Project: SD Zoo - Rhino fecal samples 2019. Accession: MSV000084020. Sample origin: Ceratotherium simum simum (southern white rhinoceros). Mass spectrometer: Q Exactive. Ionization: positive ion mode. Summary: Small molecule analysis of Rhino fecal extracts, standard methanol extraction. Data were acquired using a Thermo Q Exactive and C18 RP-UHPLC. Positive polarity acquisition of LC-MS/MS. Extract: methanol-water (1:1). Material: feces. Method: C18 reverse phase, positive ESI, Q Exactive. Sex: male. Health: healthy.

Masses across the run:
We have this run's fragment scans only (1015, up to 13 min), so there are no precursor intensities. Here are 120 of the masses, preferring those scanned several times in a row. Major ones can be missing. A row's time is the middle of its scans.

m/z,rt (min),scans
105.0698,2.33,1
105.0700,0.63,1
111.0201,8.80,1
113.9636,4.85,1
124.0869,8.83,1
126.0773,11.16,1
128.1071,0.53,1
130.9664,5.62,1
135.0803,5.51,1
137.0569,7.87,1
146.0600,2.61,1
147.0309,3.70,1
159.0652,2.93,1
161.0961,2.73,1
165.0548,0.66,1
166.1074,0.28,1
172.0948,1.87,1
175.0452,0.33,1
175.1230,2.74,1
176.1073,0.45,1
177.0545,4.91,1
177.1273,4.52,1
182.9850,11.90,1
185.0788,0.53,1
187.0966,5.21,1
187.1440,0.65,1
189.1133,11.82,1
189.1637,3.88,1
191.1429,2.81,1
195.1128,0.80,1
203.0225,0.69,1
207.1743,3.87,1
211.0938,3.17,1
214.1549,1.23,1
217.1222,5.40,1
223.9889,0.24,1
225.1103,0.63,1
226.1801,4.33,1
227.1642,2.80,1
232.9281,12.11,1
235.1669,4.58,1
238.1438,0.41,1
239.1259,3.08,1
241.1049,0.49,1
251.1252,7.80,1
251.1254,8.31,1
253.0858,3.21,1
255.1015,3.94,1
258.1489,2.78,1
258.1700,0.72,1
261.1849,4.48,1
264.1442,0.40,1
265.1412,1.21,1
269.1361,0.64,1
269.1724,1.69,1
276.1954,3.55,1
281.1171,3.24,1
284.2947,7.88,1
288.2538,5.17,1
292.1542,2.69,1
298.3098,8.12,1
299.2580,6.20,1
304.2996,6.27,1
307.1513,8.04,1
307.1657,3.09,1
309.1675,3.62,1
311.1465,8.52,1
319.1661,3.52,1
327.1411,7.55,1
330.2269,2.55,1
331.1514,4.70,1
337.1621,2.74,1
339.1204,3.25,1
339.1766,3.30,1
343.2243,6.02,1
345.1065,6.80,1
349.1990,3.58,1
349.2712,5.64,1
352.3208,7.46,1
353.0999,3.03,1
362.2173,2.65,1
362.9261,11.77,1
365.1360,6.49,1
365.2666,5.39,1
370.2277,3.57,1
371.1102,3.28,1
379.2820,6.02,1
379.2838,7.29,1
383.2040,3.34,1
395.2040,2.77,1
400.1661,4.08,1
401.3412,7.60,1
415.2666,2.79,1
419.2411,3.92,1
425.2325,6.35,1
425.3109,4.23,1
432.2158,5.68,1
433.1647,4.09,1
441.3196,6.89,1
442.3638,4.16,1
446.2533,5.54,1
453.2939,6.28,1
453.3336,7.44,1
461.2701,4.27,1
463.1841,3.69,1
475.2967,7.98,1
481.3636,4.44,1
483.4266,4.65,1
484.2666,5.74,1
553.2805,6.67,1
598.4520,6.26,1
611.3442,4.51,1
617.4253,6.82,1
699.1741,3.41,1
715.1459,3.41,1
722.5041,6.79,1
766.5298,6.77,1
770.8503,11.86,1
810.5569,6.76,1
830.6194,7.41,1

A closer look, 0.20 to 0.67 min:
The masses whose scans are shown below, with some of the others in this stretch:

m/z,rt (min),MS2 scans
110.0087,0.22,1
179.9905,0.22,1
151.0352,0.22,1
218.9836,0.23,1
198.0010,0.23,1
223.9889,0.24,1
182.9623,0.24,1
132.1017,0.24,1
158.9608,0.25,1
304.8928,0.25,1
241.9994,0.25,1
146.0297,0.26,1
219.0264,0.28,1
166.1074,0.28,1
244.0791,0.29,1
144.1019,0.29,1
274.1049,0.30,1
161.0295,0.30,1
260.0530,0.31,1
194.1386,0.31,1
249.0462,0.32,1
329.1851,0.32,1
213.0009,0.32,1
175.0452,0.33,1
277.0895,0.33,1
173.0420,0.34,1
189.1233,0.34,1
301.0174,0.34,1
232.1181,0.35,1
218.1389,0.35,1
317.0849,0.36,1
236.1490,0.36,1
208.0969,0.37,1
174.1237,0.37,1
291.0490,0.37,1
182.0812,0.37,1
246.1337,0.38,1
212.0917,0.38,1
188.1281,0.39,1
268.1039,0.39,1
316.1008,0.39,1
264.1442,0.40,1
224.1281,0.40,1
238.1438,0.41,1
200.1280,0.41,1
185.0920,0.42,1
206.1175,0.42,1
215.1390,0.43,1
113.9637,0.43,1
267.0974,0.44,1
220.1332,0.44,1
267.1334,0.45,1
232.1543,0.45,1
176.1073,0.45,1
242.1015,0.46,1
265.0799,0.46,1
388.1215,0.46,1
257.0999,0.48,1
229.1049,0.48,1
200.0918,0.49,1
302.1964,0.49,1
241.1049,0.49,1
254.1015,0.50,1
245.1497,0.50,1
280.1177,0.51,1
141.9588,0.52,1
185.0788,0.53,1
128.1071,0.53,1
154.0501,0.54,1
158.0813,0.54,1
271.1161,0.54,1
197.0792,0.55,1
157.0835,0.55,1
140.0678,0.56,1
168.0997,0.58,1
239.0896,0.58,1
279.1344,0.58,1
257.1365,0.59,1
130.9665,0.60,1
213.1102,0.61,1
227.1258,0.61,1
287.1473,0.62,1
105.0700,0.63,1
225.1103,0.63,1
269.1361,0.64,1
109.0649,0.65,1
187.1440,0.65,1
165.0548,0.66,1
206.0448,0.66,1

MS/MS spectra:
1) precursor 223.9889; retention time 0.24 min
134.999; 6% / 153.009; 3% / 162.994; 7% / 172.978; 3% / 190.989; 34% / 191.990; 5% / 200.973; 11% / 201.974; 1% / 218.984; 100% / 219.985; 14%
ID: Reads as metal adduct ion.

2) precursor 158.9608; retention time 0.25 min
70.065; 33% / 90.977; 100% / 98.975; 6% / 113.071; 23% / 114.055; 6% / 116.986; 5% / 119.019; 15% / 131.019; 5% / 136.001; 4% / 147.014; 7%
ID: Unknown.

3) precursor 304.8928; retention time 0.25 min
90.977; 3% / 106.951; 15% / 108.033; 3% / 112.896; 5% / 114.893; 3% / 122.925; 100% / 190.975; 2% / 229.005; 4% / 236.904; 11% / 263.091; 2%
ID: Reads as inorganic or metal-containing ion.

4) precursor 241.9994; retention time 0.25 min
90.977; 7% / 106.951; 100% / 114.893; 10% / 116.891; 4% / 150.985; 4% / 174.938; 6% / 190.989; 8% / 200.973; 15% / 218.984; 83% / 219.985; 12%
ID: Reads as inorganic or metal-containing ion.

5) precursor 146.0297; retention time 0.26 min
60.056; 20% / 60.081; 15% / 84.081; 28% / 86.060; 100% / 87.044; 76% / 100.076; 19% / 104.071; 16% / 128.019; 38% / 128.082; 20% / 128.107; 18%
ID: Reads as magnesium adduct ion (MgC3H8NO4+). A better scan would help confirm this.

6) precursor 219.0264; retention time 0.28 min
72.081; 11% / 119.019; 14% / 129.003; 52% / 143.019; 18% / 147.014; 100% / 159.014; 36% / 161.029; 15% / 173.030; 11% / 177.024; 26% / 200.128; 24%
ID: No confident match or formula.

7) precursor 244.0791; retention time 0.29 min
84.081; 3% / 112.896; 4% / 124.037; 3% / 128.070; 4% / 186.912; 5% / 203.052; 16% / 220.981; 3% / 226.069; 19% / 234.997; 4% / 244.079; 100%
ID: C8H15NNaO6+; most likely C8H15NO6 as [M+Na]+. No structure assigned.
Peaks: 84.081 C5H10N+; 124.037 C4H7NNaO2+; 128.070 C6H10NO2+; 203.052 C6H12NaO6+; 226.069 C8H13NNaO5+; 244.079 C8H15NNaO6+ precursor

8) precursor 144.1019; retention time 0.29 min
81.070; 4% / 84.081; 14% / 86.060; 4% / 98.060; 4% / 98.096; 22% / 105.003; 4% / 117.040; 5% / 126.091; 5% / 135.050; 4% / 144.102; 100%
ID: Composition C7H14NO2+; not identified further.
Peaks: 81.070 C6H9+; 84.081 C5H10N+; 86.060 C4H8NO+; 98.060 C5H8NO+; 98.096 C6H12N+; 126.091 C7H12NO+; 144.102 C7H14NO2+ precursor

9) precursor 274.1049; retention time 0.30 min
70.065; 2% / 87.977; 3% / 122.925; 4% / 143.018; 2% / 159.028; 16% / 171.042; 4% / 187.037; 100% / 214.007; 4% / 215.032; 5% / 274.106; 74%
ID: Tentative composition C10H21KNO5+. This ion alone may not settle the call.
Peaks: 171.042 C6H12KO3+; 187.037 C6H12KO4+; 215.032 C7H12KO5+; 274.106 C10H21KNO5+ precursor

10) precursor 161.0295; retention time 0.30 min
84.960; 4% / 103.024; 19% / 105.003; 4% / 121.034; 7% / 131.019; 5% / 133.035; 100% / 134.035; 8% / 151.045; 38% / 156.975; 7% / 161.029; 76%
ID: Reads as magnesium adduct ion (MgC4H9O5+).

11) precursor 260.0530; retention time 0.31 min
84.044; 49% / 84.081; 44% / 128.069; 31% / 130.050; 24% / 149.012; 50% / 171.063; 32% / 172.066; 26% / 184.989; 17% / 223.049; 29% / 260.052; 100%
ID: Appears at about the same time as scan 7, and the two masses fit one molecule, C8H15NO6, as [M+Na]+ there and [M+K]+ here. The ion is then C8H15KNO6+.

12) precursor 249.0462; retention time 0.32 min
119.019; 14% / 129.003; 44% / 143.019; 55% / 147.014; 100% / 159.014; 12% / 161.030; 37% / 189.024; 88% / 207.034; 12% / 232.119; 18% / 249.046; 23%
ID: Mass differences fit C2H4O2 to 189.024.

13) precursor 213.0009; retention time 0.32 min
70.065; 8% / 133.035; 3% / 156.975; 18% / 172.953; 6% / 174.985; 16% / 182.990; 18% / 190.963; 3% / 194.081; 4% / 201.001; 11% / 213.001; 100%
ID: Mass differences fit CH2O to 182.990, HPO3 to 133.035.

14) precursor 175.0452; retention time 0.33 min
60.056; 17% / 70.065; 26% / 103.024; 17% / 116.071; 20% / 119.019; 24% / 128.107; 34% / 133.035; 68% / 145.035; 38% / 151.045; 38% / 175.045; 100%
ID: Mass differences fit CH2O to 145.035, C2H2O to 133.035.

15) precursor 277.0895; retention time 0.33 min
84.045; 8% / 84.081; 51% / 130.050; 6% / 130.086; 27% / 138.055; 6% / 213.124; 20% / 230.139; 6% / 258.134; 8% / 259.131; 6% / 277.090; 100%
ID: Low-mass fragments fit 138.055 C7H8NO2+, 130.086 C6H12NO2+, 130.050 C5H8NO3+, 84.081 C5H10N+, 84.045 C4H6NO+. Often a marker: 84.081 (lysine or pipecolate immonium), 84.045 (glutamate or glutamine fragment); isomers are possible.

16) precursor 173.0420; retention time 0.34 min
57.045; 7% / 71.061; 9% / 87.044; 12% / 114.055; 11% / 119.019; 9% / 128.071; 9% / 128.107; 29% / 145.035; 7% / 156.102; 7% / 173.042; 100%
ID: Low-mass fragments fit 87.044 C4H7O2+.

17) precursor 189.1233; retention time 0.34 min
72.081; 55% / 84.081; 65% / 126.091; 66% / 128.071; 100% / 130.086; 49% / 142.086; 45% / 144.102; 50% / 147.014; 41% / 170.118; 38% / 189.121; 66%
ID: Composition C8H17N2O3+; not identified further.
Peaks: 72.081 C4H10N+; 84.081 C5H10N+; 126.091 C7H12NO+; 128.071 C6H10NO2+; 130.086 C6H12NO2+; 142.086 C7H12NO2+; 144.102 C7H14NO2+; 189.121 C8H17N2O3+ precursor

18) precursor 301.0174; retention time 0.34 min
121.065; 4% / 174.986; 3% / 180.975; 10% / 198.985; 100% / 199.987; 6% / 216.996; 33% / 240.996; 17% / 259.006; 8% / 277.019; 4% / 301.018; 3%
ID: Mass differences fit C2H4O2 to 240.996.

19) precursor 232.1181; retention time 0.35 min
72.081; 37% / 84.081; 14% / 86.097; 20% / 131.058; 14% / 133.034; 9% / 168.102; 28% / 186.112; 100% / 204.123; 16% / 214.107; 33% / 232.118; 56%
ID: Composition C10H18NO5+; not identified further. Class: Carboxylic acids and derivatives.
Peaks: 72.081 C4H10N+; 84.081 C5H10N+; 86.097 C5H12N+; 168.102 C9H14NO2+; 186.112 C9H16NO3+; 204.123 C9H18NO4+; 214.107 C10H16NO4+; 232.118 C10H18NO5+ precursor

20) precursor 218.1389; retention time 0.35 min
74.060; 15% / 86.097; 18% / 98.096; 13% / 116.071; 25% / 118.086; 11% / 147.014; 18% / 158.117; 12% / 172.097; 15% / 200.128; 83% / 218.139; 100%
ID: Composition C10H20NO4+; not identified further.
Peaks: 74.060 C3H8NO+; 86.097 C5H12N+; 98.096 C6H12N+; 116.071 C5H10NO2+; 118.086 C5H12NO2+; 158.117 C8H16NO2+; 172.097 C8H14NO3+; 200.128 C10H18NO3+; 218.139 C10H20NO4+ precursor

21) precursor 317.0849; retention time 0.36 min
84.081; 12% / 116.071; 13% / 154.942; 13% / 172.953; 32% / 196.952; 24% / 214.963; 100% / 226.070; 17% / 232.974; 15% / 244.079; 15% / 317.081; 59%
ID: Low-mass fragments fit 116.071 C5H10NO2+, 84.081 C5H10N+.

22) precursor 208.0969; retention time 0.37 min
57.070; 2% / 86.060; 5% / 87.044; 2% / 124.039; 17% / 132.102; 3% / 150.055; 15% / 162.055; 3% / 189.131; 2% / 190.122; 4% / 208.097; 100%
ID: C11H14NO3+; most likely C11H13NO3 as [M+H]+. No structure assigned.
Peaks: 57.070 C4H9+; 86.060 C4H8NO+; 87.044 C4H7O2+; 124.039 C6H6NO2+; 150.055 C8H8NO2+; 162.055 C9H8NO2+; 208.097 C11H14NO3+ precursor
Candidates for C11H13NO3 [M+H]+, with the chance of each: thurfyl nicotinate, O=C(OCC1CCCO1)c1cccnc1 21%; something else 79%

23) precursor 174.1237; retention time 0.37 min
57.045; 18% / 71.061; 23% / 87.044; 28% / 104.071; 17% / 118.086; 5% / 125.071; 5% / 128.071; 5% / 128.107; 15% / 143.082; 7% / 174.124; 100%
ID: C7H16N3O2+; most likely C7H15N3O2 as [M+H]+. No structure assigned. Class: Carboxylic acids and derivatives.
Peaks: 57.045 C2H5N2+; 71.061 C3H7N2+; 87.044 C4H7O2+; 104.071 C4H10NO2+; 118.086 C5H12NO2+; 125.071 C6H9N2O+; 128.071 C6H10NO2+; 143.082 C6H11N2O2+; 174.124 C7H16N3O2+ precursor
Candidates for C7H15N3O2 [M+H]+, with the chance of each: CN=C(NC)NCCCC(=O)O (in silico) 21%; something else 79%

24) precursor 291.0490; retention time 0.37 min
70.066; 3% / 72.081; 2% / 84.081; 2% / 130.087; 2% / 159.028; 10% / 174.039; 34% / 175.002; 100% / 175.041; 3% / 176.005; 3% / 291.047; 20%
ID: Tentative composition C10H12KN4O4+. This ion alone may not settle the call.
Peaks: 174.039 C4H6N4O4+•; 291.047 C10H12KN4O4+ precursor

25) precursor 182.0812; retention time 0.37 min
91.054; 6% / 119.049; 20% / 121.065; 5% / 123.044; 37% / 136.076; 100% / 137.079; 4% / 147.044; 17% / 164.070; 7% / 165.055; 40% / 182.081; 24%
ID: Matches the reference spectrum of Tyrosine. Formula C9H11NO3, ion [M+H]+, structure NC(Cc1ccc(O)cc1)C(=O)O.
Peaks: 91.054 C7H7+; 119.049 C8H7O+; 121.065 C8H9O+; 123.044 C7H7O2+; 136.076 C8H10NO+; 147.044 C9H7O2+; 165.055 C9H9O3+; 182.081 C9H12NO3+ precursor

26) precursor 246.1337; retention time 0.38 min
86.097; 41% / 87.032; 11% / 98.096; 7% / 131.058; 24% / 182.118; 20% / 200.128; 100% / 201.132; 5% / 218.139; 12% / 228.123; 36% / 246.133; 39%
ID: Composition C11H20NO5+; not identified further. Class: Carboxylic acids and derivatives.
Peaks: 86.097 C5H12N+; 98.096 C6H12N+; 182.118 C10H16NO2+; 200.128 C10H18NO3+; 218.139 C10H20NO4+; 228.123 C11H18NO4+; 246.133 C11H20NO5+ precursor

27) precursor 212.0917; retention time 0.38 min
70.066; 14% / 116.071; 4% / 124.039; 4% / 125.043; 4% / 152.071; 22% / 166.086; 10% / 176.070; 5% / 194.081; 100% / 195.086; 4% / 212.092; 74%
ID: C10H14NO4+; most likely C10H13NO4 as [M+H]+. No structure assigned.
Peaks: 70.066 C4H8N+; 116.071 C5H10NO2+; 124.039 C6H6NO2+; 152.071 C8H10NO2+; 166.086 C9H12NO2+; 176.070 C10H10NO2+; 194.081 C10H12NO3+; 212.092 C10H14NO4+ precursor
Candidates for C10H13NO4 [M+H]+, with the chance of each: 4-[2-formyl-5-(hydroxymethyl)pyrrol-1-yl]butanoic acid, O=Cc1ccc(CO)n1CCCC(=O)O 31%; something else 69%

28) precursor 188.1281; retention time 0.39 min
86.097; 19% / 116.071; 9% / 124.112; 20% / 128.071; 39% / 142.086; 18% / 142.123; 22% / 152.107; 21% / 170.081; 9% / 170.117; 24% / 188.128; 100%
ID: Composition C9H18NO3+; not identified further. Class: Carboxylic acids and derivatives.
Peaks: 86.097 C5H12N+; 116.071 C5H10NO2+; 124.112 C8H14N+; 128.071 C6H10NO2+; 142.086 C7H12NO2+; 142.123 C8H16NO+; 152.107 C9H14NO+; 170.117 C9H16NO2+; 188.128 C9H18NO3+ precursor

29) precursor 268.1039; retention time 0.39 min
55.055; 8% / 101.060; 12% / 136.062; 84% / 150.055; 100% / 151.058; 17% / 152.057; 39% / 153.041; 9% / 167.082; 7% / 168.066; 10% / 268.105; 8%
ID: Likely Adenosine, Nc1ncnc2c1ncn2C1OC(CO)C(O)C1O (C10H13N5O4, [M+H]+). Class: Purine nucleosides.
Peaks: 55.055 C4H7+; 101.060 C5H9O2+; 136.062 C5H6N5+ protonated adenine; 150.055 C8H8NO2+; 152.057 C5H6N5O+; 153.041 C5H5N4O2+; 167.082 C8H11N2O2+; 168.066 C8H10NO3+; 268.105 C10H14N5O4+ precursor
Candidates for C10H13N5O4 [M+H]+, with the chance of each: Adenosine, Nc1ncnc2c1ncn2C1OC(CO)C(O)C1O 73%; something else 27%

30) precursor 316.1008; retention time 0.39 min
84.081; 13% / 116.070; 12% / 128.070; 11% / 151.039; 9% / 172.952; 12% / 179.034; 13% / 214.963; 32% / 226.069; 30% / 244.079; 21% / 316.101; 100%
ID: Tentative composition C11H19NNaO8+. A better scan would help confirm this.
Peaks: 84.081 C5H10N+; 116.070 C5H10NO2+; 128.070 C6H10NO2+; 151.039 C8H7O3+; 179.034 C9H7O4+; 226.069 C8H13NNaO5+; 244.079 C8H15NNaO6+; 316.101 C11H19NNaO8+ precursor
Candidates for C11H19NO8 [M+Na]+, with the chance of each: N-Acetylmuramic Acid, CC(=O)NC1C(O)OC(CO)C(O)C1OC(C)C(=O)O 29%; something else 71%

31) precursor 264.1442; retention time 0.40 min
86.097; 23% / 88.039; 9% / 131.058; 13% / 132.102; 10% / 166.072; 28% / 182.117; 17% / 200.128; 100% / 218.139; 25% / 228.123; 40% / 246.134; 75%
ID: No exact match. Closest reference: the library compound, CC(C)CC(NC(C=O)C(O)C(O)C(O)CO)C(=O)O ([M+H]+ 294.1547), shifted by -30.0106 (-CH2O). Formula C11H21NO6, [M+H]+. The formula is firmer than the structure.
Peaks: 86.097 C5H12N+; 88.039 C3H6NO2+; 132.102 C6H14NO2+; 182.117 C10H16NO2+; 200.128 C10H18NO3+; 218.139 C10H20NO4+; 228.123 C11H18NO4+; 246.134 C11H20NO5+

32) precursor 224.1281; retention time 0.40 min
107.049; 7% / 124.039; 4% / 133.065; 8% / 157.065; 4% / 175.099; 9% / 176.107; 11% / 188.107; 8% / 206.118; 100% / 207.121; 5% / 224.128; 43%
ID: Composition C12H18NO3+; not identified further.
Peaks: 107.049 C7H7O+; 124.039 C6H6NO2+; 133.065 C9H9O+; 157.065 C11H9O+; 176.107 C11H14NO+; 188.107 C12H14NO+; 206.118 C12H16NO2+; 224.128 C12H18NO3+ precursor

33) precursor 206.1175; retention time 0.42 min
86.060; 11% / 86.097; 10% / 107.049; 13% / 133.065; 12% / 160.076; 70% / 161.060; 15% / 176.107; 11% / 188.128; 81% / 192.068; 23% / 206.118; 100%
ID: C12H16NO2+; most likely C12H15NO2 as [M+H]+. No structure assigned.
Peaks: 86.060 C4H8NO+; 86.097 C5H12N+; 107.049 C7H7O+; 133.065 C9H9O+; 160.076 C10H10NO+; 161.060 C10H9O2+; 176.107 C11H14NO+; 206.118 C12H16NO2+ precursor

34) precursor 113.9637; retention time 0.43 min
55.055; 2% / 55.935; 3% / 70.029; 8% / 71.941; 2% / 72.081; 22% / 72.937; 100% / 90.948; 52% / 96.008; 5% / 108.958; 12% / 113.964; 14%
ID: Reads as iron adduct ion (FeC2H4NO+).

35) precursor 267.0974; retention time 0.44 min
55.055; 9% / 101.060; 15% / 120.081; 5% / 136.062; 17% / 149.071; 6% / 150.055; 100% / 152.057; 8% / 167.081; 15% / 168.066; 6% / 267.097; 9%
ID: Candidate ion formulas, none certain: C12H15N2O5+, score 0.89. The first would be C12H14N2O5 as [M+H]+. Under C12H15N2O5+: fragment formulas: 168.066 C8H10NO3+, 167.081 C8H11N2O2+, 150.055 C8H8NO2+, 149.071 C8H9N2O+, 120.081 C8H10N+, 101.060 C5H9O2+, 55.055 C4H7+.

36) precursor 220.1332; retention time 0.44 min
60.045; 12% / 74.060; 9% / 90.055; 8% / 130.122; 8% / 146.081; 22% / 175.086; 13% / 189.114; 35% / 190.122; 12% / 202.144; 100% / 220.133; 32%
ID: Tentative composition C13H18NO2+.

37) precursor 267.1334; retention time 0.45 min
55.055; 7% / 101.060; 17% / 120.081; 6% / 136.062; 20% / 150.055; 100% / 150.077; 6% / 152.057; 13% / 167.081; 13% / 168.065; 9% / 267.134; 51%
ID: Tentative composition C13H19N2O4+. This ion alone may not settle the call.
Peaks: 55.055 C4H7+; 101.060 C5H9O2+; 120.081 C8H10N+; 150.055 C8H8NO2+; 152.057 C7H8N2O2+•; 167.081 C8H11N2O2+; 168.065 C8H10NO3+; 267.134 C13H19N2O4+ precursor

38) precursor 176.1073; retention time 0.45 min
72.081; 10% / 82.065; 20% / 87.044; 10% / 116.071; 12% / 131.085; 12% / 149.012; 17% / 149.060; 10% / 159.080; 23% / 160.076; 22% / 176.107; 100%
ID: Tentative composition C11H14NO+. A better scan would help confirm this.
Peaks: 72.081 C4H10N+; 82.065 C5H8N+; 131.085 C10H11+; 159.080 C11H11O+; 160.076 C10H10NO+; 176.107 C11H14NO+ precursor

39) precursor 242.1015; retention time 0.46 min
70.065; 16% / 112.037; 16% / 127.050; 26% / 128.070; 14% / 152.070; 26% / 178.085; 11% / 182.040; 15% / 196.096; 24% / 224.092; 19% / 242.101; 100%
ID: Mass differences fit CH2O2 to 196.096, CH2O2 + H2O to 178.085. Low-mass fragments fit 152.070 C8H10NO2+, 128.070 C6H10NO2+, 70.065 C4H8N+. Often a marker: 70.065 (proline immonium); isomers are possible.

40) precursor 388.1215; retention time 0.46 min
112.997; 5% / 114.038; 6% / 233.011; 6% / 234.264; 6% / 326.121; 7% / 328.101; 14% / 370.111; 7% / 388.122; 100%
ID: Tentative composition C14H23NNaO10+.
Peaks: 326.121 C13H21NNaO7+; 328.101 C12H19NNaO8+; 370.111 C14H21NNaO9+; 388.122 C14H23NNaO10+ precursor
Candidates for C14H23NO10 [M+Na]+, with the chance of each: N-acetyl-9-O-acetyl-2-O-methyl-alpha-neuraminic acid, COC1(C(=O)O)CC(O)C(NC(C)=O)C(C(O)C(O)COC(C)=O)O1 46%; something else 54%

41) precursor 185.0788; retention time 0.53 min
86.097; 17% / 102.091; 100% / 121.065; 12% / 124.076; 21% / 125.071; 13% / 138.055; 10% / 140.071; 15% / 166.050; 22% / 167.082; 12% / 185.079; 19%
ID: Low-mass fragments fit 140.071 C7H10NO2+, 138.055 C7H8NO2+, 125.071 C6H9N2O+.

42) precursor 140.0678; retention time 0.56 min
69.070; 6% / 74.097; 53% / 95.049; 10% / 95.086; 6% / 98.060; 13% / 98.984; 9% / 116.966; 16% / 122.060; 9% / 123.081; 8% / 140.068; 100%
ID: Tentative composition C5H11NNaO2+. The call may need more than this one scan.

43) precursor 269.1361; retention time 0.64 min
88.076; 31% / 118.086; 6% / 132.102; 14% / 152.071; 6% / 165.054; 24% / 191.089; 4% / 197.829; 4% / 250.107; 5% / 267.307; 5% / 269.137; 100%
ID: Mass differences fit C6H6 to 191.089. Low-mass fragments fit 132.102 C6H14NO2+, 118.086 C5H12NO2+, 88.076 C4H10NO+.

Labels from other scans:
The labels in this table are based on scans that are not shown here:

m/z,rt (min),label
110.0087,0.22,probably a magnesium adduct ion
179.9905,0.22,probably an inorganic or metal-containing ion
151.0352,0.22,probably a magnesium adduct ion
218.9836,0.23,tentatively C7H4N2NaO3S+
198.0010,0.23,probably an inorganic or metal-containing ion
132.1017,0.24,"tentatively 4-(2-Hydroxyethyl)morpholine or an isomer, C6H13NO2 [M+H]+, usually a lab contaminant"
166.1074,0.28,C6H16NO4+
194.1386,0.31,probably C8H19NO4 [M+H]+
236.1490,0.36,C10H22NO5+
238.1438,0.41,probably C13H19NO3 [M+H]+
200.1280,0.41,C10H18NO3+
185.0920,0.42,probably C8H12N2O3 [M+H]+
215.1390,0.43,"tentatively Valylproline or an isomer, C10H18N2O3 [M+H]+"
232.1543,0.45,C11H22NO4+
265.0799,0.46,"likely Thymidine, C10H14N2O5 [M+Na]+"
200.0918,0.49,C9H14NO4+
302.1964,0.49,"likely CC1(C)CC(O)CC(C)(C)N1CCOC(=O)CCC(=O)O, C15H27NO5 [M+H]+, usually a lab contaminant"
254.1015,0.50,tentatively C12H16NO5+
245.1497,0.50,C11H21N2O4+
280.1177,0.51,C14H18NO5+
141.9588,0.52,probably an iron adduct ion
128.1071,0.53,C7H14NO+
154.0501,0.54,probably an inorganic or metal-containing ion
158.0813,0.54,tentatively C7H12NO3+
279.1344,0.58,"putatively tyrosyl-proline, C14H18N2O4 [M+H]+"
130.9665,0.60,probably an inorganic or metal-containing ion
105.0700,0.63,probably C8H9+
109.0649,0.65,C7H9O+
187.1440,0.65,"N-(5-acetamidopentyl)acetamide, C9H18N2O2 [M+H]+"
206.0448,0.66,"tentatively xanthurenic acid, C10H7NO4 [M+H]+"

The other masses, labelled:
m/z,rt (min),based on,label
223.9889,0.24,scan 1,probably a metal adduct ion
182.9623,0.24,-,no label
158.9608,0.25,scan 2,no label
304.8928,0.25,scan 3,probably an inorganic or metal-containing ion
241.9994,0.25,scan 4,probably an inorganic or metal-containing ion
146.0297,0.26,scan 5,probably a magnesium adduct ion
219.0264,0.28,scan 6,no label
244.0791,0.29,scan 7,probably C8H15NO6 [M+Na]+
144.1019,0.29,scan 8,C7H14NO2+
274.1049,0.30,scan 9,tentatively C10H21KNO5+
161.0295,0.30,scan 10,probably a magnesium adduct ion
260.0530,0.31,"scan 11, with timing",probably [M+K]+ of the molecule that gives 244.0791 (C8H15NO6)
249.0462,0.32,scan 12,no label
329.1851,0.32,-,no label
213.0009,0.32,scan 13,no label
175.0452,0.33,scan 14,no label
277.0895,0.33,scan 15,no label
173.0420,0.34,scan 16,no label
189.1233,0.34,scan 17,C8H17N2O3+
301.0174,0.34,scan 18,no label
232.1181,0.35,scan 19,C10H18NO5+
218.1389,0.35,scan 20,C10H20NO4+
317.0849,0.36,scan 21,no label
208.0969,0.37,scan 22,probably C11H13NO3 [M+H]+
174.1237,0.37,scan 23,probably C7H15N3O2 [M+H]+
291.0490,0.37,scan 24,tentatively C10H12KN4O4+
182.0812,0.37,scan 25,"putatively Tyrosine, C9H11NO3 [M+H]+"
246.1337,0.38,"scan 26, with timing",probably [M+H-H2O]+ of the molecule that gives 264.1442 (C11H21NO6)
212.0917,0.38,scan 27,probably C10H13NO4 [M+H]+
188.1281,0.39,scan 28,C9H18NO3+
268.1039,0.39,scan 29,"likely Adenosine, C10H13N5O4 [M+H]+"
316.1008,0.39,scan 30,tentatively C11H19NNaO8+
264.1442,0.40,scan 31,probably C11H21NO6 [M+H]+
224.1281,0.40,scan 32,C12H18NO3+
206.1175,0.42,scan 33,probably C12H15NO2 [M+H]+
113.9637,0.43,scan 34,probably an iron adduct ion
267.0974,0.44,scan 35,no label
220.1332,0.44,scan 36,tentatively C13H18NO2+
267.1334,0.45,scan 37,tentatively C13H19N2O4+
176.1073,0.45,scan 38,tentatively C11H14NO+
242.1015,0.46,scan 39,no label
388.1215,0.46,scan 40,tentatively C14H23NNaO10+
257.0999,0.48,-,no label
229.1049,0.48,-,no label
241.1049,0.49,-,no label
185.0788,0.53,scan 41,no label
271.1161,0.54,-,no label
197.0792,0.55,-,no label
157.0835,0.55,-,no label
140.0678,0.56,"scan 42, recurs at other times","tentatively C5H11NNaO2+ (perhaps background, or a peak's tail)"
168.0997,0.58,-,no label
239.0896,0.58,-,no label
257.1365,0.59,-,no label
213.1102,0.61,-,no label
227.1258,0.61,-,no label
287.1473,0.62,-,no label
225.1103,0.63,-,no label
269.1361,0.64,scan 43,no label
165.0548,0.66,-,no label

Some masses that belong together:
- At 0.29 min, 2 masses probably come from one molecule, C8H15NO6: 244.0791 [M+Na]+ and 260.0530 [M+K]+.
- At 0.40 min, 2 masses probably come from one molecule, C11H21NO6: 264.1442 [M+H]+ and 246.1337 [M+H-H2O]+.